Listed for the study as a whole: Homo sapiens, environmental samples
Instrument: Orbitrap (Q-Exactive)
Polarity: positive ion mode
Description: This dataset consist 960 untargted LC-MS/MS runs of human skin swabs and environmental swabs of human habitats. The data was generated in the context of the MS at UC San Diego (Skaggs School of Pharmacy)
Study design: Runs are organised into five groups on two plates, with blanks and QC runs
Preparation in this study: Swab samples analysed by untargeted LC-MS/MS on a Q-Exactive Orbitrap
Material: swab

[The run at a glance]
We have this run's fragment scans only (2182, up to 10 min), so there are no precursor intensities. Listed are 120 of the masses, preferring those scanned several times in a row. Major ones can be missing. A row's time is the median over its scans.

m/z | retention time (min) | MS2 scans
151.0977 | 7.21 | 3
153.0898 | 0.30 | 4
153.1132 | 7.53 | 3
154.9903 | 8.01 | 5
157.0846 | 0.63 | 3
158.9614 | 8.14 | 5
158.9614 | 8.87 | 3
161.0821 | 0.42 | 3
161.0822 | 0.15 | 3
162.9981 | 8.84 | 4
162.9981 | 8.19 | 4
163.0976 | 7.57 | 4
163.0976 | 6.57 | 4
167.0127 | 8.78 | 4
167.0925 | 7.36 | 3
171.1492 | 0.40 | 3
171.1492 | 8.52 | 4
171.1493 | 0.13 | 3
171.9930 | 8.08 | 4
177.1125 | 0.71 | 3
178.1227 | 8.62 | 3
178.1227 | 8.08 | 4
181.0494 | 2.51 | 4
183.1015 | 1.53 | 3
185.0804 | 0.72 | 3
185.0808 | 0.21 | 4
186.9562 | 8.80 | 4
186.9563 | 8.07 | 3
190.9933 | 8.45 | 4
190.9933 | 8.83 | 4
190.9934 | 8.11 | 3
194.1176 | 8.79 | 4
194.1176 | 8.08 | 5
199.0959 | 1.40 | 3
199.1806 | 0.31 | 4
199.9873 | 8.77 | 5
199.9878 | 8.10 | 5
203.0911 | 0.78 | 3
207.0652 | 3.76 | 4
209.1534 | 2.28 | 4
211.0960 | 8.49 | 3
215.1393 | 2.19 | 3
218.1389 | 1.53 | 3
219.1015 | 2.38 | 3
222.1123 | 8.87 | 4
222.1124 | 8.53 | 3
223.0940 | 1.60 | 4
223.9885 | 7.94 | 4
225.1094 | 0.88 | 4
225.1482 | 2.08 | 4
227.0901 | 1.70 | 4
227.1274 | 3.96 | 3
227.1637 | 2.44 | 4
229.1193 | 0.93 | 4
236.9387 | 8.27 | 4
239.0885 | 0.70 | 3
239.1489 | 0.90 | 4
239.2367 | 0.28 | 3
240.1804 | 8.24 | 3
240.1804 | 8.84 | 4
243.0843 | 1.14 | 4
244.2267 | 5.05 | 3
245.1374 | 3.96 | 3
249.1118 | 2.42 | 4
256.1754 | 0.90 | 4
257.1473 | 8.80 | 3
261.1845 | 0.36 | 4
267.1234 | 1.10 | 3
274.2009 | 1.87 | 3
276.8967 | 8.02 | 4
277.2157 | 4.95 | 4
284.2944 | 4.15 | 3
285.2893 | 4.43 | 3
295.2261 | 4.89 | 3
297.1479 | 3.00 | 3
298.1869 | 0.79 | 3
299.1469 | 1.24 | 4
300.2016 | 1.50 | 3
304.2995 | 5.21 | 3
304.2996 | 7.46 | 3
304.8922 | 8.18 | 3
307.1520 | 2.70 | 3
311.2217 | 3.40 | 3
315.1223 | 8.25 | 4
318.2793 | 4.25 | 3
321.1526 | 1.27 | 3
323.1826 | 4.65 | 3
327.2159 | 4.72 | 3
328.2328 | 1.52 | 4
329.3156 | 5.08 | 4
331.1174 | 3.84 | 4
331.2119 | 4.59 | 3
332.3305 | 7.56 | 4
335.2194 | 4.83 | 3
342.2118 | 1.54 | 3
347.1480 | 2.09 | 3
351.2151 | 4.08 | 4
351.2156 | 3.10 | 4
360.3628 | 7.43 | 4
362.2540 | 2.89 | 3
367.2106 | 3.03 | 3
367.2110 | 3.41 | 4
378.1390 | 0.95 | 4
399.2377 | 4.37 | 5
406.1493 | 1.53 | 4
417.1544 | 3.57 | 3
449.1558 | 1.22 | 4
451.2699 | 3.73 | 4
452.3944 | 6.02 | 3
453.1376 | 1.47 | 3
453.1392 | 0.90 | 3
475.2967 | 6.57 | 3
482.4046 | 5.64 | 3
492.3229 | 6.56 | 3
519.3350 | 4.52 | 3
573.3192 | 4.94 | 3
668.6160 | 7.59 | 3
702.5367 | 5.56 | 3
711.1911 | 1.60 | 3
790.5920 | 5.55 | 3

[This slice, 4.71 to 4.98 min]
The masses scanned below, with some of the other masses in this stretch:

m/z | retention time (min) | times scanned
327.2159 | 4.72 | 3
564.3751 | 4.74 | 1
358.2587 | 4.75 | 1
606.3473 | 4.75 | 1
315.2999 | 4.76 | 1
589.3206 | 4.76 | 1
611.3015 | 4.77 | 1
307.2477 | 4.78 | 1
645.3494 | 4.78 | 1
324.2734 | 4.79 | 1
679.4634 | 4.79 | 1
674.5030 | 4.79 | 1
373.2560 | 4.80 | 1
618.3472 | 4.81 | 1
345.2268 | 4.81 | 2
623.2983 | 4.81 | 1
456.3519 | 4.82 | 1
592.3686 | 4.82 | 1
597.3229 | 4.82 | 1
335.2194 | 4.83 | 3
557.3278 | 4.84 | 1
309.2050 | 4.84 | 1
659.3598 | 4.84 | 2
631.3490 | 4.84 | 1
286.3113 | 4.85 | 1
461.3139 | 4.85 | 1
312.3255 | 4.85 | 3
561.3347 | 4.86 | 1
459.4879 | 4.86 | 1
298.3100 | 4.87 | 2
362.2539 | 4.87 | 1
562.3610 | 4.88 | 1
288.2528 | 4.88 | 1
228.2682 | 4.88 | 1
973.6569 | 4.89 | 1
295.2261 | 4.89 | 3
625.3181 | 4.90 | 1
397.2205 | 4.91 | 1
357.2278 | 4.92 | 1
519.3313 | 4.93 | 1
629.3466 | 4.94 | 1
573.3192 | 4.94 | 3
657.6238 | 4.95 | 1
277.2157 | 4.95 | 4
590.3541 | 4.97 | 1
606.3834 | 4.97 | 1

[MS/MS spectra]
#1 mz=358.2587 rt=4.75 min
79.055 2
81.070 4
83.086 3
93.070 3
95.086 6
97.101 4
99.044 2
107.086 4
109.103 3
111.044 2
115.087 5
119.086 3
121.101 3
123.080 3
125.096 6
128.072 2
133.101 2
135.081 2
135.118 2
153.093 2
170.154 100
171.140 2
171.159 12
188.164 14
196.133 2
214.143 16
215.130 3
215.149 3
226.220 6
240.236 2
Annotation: Best ion formula, uncertain: C19H36NO5+. Confidence 0.63.
Fragment ions: 81.070 C6H9+; 95.086 C7H11+; 97.101 C7H13+; 107.086 C8H11+; 170.154 C10H20NO+ (loss of C9H16O4); 188.164 C10H22NO2+ (loss of C9H14O3); 214.143 C11H20NO3+ (loss of C8H16O2)

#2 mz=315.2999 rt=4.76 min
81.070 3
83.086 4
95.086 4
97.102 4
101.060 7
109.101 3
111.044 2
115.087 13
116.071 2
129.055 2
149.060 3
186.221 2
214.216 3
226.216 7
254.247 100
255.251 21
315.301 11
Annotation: Likely formula C18H38N2O2 ([M+H]+, ion C18H39N2O2+). Confidence 0.75.
Fragment ions: 83.086 C6H11+; 97.102 C7H13+; 101.060 C5H9O2+; 115.087 C5H11N2O+; 226.216 C14H28NO+ (loss of C4H11NO); 254.247 C16H32NO+ (loss of C2H7NO); 315.301 precursor

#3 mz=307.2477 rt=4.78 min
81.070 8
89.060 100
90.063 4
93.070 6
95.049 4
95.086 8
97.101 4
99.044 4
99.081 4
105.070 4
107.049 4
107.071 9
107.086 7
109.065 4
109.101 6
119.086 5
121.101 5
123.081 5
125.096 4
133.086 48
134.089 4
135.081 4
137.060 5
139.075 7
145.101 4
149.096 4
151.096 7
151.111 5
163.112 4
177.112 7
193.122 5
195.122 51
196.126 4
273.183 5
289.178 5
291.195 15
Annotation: Likely formula C16H34O5 ([M+H]+, ion C16H35O5+). Confidence 0.98.
Structure candidates for C16H34O5 [M+H]+, most likely first: CCCCCCCCOCCOCCOCCOCCO 0.34; none of these 0.66
Fragment ions: 81.070 C6H9+; 89.060 C4H9O2+; 93.070 C7H9+; 95.049 C6H7O+; 95.086 C7H11+; 99.081 C6H11O+; 105.070 C8H9+; 107.071 C4H11O3+; 107.086 C8H11+; 109.065 C7H9O+; 109.101 C8H13+; 119.086 C9H11+; 121.101 C9H13+; 133.086 C6H13O3+ (loss of C10H22O2); 135.081 C9H11O+; 139.075 C8H11O2+; 151.096 C6H15O4+ (loss of C10H20O); 151.111 C10H15O+; 177.112 C8H17O4+ (loss of C8H18O); 195.122 C8H19O5+ (loss of C8H16)

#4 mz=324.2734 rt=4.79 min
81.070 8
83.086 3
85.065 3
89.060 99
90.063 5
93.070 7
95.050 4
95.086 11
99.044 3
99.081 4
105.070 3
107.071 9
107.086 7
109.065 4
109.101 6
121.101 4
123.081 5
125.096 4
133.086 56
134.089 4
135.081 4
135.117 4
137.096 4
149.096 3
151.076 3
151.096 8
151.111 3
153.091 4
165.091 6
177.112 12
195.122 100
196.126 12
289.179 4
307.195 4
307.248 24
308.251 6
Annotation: Appears at about the same time as scan 3, and the two masses fit one molecule, C16H34O5, as [M+H]+ there and [M+NH4]+ here. [M+NH4]+ of C16H34O5; best candidate, uncertain: CCCCCCCCOCCOCCOCCOCCO. Confidence 0.62. Class: Organooxygen compounds.
Structure candidates for C16H34O5 [M+NH4]+, most likely first: CCCCCCCCOCCOCCOCCOCCO 0.62; none of these 0.38
Fragment ions: 81.070 C6H9+; 89.060 C4H9O2+; 93.070 C7H9+; 95.086 C7H11+; 107.071 C4H11O3+; 107.086 C8H11+; 109.065 C7H9O+; 109.101 C8H13+; 121.101 C9H13+; 133.086 C6H13O3+; 151.096 C6H15O4+ (loss of C10H23NO); 177.112 C8H17O4+; 195.122 C8H19O5+ (loss of C8H19N); 307.248 C16H35O5+ (loss of NH3)

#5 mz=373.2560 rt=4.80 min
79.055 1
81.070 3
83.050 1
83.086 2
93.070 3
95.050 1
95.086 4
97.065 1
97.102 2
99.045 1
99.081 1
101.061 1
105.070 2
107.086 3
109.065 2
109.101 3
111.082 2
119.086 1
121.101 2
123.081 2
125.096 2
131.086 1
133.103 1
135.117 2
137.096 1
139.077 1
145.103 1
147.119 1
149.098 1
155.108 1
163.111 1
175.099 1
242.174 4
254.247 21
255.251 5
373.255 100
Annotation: Small ions: 135.117 C10H15+, 121.101 C9H13+, 119.086 C9H11+, 109.101 C8H13+, 109.065 C7H9O+, 107.086 C8H11+, 105.070 C8H9+, 97.102 C7H13+, 97.065 C6H9O+, 95.086 C7H11+, 93.070 C7H9+, 83.086 C6H11+, 83.050 C5H7O+, 81.070 C6H9+, 79.055 C6H7+. No formula scored well. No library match.

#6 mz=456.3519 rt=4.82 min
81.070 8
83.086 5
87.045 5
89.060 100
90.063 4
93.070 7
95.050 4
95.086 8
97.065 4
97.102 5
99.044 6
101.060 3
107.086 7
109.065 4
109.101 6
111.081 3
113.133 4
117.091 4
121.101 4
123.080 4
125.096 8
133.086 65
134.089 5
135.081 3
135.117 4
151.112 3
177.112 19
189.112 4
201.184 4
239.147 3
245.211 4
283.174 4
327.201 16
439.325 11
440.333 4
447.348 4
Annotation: Likely formula C22H46O8 ([M+NH4]+, ion C22H50NO8+). Confidence 0.98. Class: Organooxygen compounds.
Structure candidates for C22H46O8 [M+NH4]+, most likely first: CCCCCCCCOCCOCCOCCOCCOCCOCCOCCO 0.50; CCCCC(CC)COCCOCCOCCOCCOCCOCCOCCO 0.07; none of these 0.43
Fragment ions: 81.070 C6H9+; 83.086 C6H11+; 87.045 C4H7O2+; 89.060 C4H9O2+; 93.070 C7H9+; 95.086 C7H11+; 97.065 C6H9O+; 97.102 C7H13+; 99.044 C5H7O2+; 107.086 C8H11+; 109.101 C8H13+; 121.101 C9H13+; 133.086 C6H13O3+; 177.112 C8H17O4+; 327.201 C14H31O8+ (loss of C8H19N); 439.325 C22H47O8+ (loss of NH3)

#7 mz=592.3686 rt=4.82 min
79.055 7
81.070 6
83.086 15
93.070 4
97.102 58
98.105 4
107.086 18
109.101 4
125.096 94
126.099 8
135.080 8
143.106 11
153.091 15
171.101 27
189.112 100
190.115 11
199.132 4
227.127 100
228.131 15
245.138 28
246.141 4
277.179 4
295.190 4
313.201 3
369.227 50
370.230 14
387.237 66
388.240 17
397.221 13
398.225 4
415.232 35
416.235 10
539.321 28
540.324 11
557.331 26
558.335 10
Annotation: Likely formula C29H50O11 ([M+NH4]+, ion C29H54NO11+). Confidence 1.00.
Fragment ions: 79.055 C6H7+; 81.070 C6H9+; 83.086 C6H11+; 93.070 C7H9+; 97.102 C7H13+; 107.086 C8H11+; 135.080 C9H11O+; 143.106 C8H15O2+; 153.091 C9H13O2+; 171.101 C9H15O3+; 189.112 C9H17O4+; 227.127 C12H19O4+; 245.138 C12H21O5+; 369.227 C20H33O6+; 387.237 C20H35O7+; 415.232 C21H35O8+ (loss of C8H19NO3); 539.321 C29H47O9+ (loss of 2 H2O + NH3); 557.331 C29H49O10+ (loss of H2O + NH3)

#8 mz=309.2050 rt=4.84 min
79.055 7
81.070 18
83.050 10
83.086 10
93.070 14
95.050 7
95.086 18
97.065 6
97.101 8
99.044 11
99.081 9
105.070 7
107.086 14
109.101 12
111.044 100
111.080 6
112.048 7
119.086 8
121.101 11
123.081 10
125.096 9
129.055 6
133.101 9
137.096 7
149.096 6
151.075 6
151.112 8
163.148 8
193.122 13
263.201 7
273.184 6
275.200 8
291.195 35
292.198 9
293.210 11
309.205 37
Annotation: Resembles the [M+H-H2O]+ spectrum of FA 18:3;O2 (m/z 293.2111); the precursor differs by +O. That gives C18H29O4+. Treat the relationship as a lead only.
Fragment ions: 79.055 C6H7+; 81.070 C6H9+; 83.050 C5H7O+; 83.086 C6H11+; 93.070 C7H9+; 95.050 C6H7O+; 95.086 C7H11+; 97.065 C6H9O+; 97.101 C7H13+; 99.044 C5H7O2+; 99.081 C6H11O+; 105.070 C8H9+; 107.086 C8H11+; 109.101 C8H13+; 111.044 C6H7O2+ (loss of C12H22O2); 111.080 C7H11O+ (loss of C11H18O3); 119.086 C9H11+ (loss of C9H18O4); 121.101 C9H13+ (loss of C9H16O4); 133.101 C10H13+ (loss of C8H16O4); 137.096 C9H13O+ (loss of C9H16O3); 149.096 C10H13O+ (loss of C8H16O3); 151.075 C9H11O2+ (loss of C9H18O2); 151.112 C10H15O+ (loss of C8H14O3); 193.122 C12H17O2+ (loss of C6H12O2); 291.195 C18H27O3+ (loss of H2O); 309.205 precursor

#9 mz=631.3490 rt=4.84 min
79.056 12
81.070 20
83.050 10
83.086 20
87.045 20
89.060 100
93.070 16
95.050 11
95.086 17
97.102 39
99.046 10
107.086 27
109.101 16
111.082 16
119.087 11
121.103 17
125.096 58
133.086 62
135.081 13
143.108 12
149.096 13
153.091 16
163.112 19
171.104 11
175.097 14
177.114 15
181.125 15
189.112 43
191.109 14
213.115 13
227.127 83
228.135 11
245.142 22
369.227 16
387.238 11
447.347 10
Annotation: Small ions: 149.096 C10H13O+, 135.081 C9H11O+, 133.086 C6H13O3+, 109.101 C8H13+, 107.086 C8H11+, 97.102 C7H13+, 95.086 C7H11+, 95.050 C6H7O+, 93.070 C7H9+, 89.060 C4H9O2+, 87.045 C4H7O2+, 83.086 C6H11+, 81.070 C6H9+. Commonly read as 133.086 (polyethylene glycol unit), 89.060 (polyethylene glycol unit), though other structures fit. Tentative formulas, best first: C35H51O10+, score 0.14. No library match.

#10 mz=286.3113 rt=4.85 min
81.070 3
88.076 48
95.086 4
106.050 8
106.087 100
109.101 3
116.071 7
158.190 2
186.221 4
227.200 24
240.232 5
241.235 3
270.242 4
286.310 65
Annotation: Best ion formula, uncertain: C18H40NO+. Much of the strong signal is not assigned to this ion.

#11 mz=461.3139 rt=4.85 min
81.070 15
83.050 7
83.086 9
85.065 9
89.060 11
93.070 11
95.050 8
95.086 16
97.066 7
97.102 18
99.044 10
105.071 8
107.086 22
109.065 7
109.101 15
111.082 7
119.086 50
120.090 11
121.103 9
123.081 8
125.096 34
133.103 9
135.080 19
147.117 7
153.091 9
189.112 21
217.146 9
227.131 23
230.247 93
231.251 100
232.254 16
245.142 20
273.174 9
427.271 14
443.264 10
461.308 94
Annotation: Small ions: 147.117 C11H15+, 135.080 C9H11O+, 119.086 C9H11+, 109.101 C8H13+, 109.065 C7H9O+, 107.086 C8H11+, 99.044 C5H7O2+, 97.102 C7H13+, 95.086 C7H11+, 95.050 C6H7O+, 93.070 C7H9+, 89.060 C4H9O2+, 85.065 C5H9O+, 83.086 C6H11+, 83.050 C5H7O+, 81.070 C6H9+. No formula scored well. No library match.

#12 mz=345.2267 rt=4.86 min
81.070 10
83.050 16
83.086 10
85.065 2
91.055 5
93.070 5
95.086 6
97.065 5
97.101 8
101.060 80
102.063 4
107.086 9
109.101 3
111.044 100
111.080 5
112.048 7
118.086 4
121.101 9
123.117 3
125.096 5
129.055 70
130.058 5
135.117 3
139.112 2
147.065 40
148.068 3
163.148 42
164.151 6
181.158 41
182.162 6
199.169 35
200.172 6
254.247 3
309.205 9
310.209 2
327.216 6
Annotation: Likely formula C18H32O6 ([M+H]+, ion C18H33O6+). Confidence 0.99.
Structure candidates for C18H32O6 [M+H]+, most likely first: O=C(O)CCCCCCCCCCCOC(=O)CCCCC(=O)O (in silico) 0.12; none of these 0.88
Fragment ions: 81.070 C6H9+; 83.050 C5H7O+; 83.086 C6H11+; 91.055 C7H7+; 93.070 C7H9+; 95.086 C7H11+; 97.065 C6H9O+; 97.101 C7H13+; 101.060 C5H9O2+; 107.086 C8H11+; 111.044 C6H7O2+; 111.080 C7H11O+; 121.101 C9H13+; 129.055 C6H9O3+; 147.065 C6H11O4+ (loss of C12H22O2); 163.148 C12H19+ (loss of C6H14O6); 181.158 C12H21O+ (loss of C6H12O5); 199.169 C12H23O2+ (loss of C6H10O4); 309.205 C18H29O4+ (loss of 2 H2O); 327.216 C18H31O5+ (loss of H2O)

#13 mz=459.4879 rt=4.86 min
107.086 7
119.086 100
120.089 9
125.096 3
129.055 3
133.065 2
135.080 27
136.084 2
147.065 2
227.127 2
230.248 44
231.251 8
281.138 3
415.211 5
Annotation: Best ion formula, uncertain: C28H63N2O2+.

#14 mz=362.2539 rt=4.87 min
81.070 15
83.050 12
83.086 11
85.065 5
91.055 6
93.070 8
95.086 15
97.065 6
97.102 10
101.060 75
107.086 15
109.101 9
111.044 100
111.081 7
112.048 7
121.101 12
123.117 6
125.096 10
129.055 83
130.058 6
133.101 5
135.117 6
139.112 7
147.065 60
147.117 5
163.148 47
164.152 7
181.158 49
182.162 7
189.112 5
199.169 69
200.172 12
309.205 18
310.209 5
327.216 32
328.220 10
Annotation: Comes out with scan 12, and together they fit one molecule, C18H32O6, as [M+H]+ there and [M+NH4]+ here. The ion is then C18H36NO6+.
Structure candidates for C18H32O6 [M+NH4]+, most likely first: O=C(O)CCCCCCCCCCCOC(=O)CCCCC(=O)O (in silico) 0.12; none of these 0.88
Fragment ions: 81.070 C6H9+; 83.050 C5H7O+; 83.086 C6H11+; 85.065 C5H9O+; 91.055 C7H7+; 93.070 C7H9+; 95.086 C7H11+; 97.065 C6H9O+; 97.102 C7H13+; 101.060 C5H9O2+; 107.086 C8H11+; 109.101 C8H13+; 111.044 C6H7O2+; 111.081 C7H11O+; 121.101 C9H13+; 123.117 C9H15+; 129.055 C6H9O3+; 133.101 C10H13+; 135.117 C10H15+; 139.112 C9H15O+; 147.065 C6H11O4+; 147.117 C11H15+; 163.148 C12H19+; 181.158 C12H21O+ (loss of C6H15NO5); 189.112 C9H17O4+ (loss of C9H19NO2); 199.169 C12H23O2+ (loss of C6H13NO4); 309.205 C18H29O4+ (loss of 2 H2O + NH3); 327.216 C18H31O5+ (loss of H2O + NH3)

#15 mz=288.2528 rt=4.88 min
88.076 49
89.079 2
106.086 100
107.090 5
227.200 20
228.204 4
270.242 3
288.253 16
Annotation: Lauryl diethanolamide, CCCCCCCCCCCC(=O)N(CCO)CCO or a close isomer (C16H33NO3, [M+H]+). Confidence 0.99.
Structure candidates for C16H33NO3 [M+H]+, most likely first: Lauryl diethanolamide, CCCCCCCCCCCC(=O)N(CCO)CCO 0.16; none of these 0.84
Fragment ions: 88.076 C4H10NO+; 106.086 C4H12NO2+ (loss of C12H22O); 227.200 C14H27O2+ (loss of C2H7NO); 288.253 precursor

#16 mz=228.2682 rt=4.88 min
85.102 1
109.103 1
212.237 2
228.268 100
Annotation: Composition C15H34N+; not identified further. Confidence 0.99.
Fragment ions: 85.102 C6H13+ (loss of C9H21N); 212.237 C14H30N+ (loss of CH4); 228.268 precursor

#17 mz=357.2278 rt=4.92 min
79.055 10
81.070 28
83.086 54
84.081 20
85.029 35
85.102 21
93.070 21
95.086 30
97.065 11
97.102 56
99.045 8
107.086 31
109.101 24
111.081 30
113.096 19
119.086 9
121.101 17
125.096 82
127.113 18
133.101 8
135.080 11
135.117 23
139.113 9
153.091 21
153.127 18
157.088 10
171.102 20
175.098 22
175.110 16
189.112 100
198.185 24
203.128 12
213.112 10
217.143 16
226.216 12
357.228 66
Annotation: Small ions: 135.117 C10H15+, 133.101 C10H13+, 121.101 C9H13+, 119.086 C9H11+, 113.096 C7H13O+, 111.081 C7H11O+, 109.101 C8H13+, 107.086 C8H11+, 97.102 C7H13+, 97.065 C6H9O+, 95.086 C7H11+, 93.070 C7H9+, 85.102 C6H13+, 85.029 C4H5O2+, 84.081 C5H10N+, 83.086 C6H11+, 81.070 C6H9+, 79.055 C6H7+. Commonly read as 84.081 (lysine or pipecolate immonium), though other structures fit. No formula scored well. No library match.

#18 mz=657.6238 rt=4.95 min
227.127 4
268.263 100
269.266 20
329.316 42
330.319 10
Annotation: Best ion formula, uncertain: C38H81N4O4+. Confidence 0.82. Class: Fatty Acyls.
Fragment ions: 268.263 C17H34NO+; 329.316 C19H41N2O2+

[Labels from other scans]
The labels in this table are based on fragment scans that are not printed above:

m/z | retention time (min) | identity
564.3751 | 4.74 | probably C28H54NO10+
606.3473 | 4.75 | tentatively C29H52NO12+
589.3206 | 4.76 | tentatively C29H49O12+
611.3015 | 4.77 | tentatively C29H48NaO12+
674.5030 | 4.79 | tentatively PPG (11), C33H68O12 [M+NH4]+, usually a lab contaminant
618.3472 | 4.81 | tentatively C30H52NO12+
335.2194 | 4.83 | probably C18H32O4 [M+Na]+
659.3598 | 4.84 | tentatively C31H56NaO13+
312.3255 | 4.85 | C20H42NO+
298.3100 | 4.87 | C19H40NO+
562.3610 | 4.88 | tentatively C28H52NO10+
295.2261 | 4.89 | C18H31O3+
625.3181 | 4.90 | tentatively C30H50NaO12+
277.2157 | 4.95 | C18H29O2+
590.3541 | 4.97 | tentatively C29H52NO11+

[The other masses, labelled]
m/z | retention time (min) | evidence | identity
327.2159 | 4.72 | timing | probably [M+H-H2O]+ of the molecule that gives 345.2268 (C18H32O6)
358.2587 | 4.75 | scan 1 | tentatively C19H36NO5+
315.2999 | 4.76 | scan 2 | probably C18H38N2O2 [M+H]+
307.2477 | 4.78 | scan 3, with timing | probably [M+H]+ of the molecule that gives 324.2734 (tentatively CCCCCCCCOCCOCCOCCOCCO), usually a lab contaminant
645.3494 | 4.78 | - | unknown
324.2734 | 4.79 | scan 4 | tentatively CCCCCCCCOCCOCCOCCOCCO, C16H34O5 [M+NH4]+, usually a lab contaminant
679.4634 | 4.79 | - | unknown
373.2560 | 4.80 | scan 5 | unknown
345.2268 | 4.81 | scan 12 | probably C18H32O6 [M+H]+
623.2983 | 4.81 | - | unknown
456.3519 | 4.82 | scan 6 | probably C22H46O8 [M+NH4]+
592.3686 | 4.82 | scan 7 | probably C29H50O11 [M+NH4]+
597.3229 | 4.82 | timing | probably [M+Na]+ of the molecule that gives 592.3686 (C29H50O11)
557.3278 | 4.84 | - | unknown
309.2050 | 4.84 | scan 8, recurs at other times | C18H29O4+ (perhaps background, or a peak's tail)
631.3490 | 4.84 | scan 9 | unknown
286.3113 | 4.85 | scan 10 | tentatively C18H40NO+ (the spectrum may be mixed)
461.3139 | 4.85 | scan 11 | unknown
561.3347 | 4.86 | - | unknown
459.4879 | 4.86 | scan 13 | tentatively C28H63N2O2+
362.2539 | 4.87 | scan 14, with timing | probably [M+NH4]+ of the molecule that gives 345.2268 (C18H32O6)
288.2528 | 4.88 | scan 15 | Lauryl diethanolamide or an isomer, C16H33NO3 [M+H]+, usually a lab contaminant
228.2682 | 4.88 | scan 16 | C15H34N+
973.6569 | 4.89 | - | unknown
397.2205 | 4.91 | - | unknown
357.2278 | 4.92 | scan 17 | unknown
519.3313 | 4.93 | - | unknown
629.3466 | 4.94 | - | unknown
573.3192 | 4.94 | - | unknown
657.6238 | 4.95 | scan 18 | tentatively C38H81N4O4+
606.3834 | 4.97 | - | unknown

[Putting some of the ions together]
- At 4.79 min, 2 masses probably come from one molecule, tentatively CCCCCCCCOCCOCCOCCOCCO (C16H34O5), usually a lab contaminant: 324.2734 [M+NH4]+ and 307.2477 [M+H]+.
- At 4.81 min, 3 masses probably come from one molecule, C18H32O6: 345.2268 [M+H]+, 362.2539 [M+NH4]+ and 327.2159 [M+H-H2O]+.
- At 4.82 min, 2 masses probably come from one molecule, C29H50O11: 592.3686 [M+NH4]+ and 597.3229 [M+Na]+.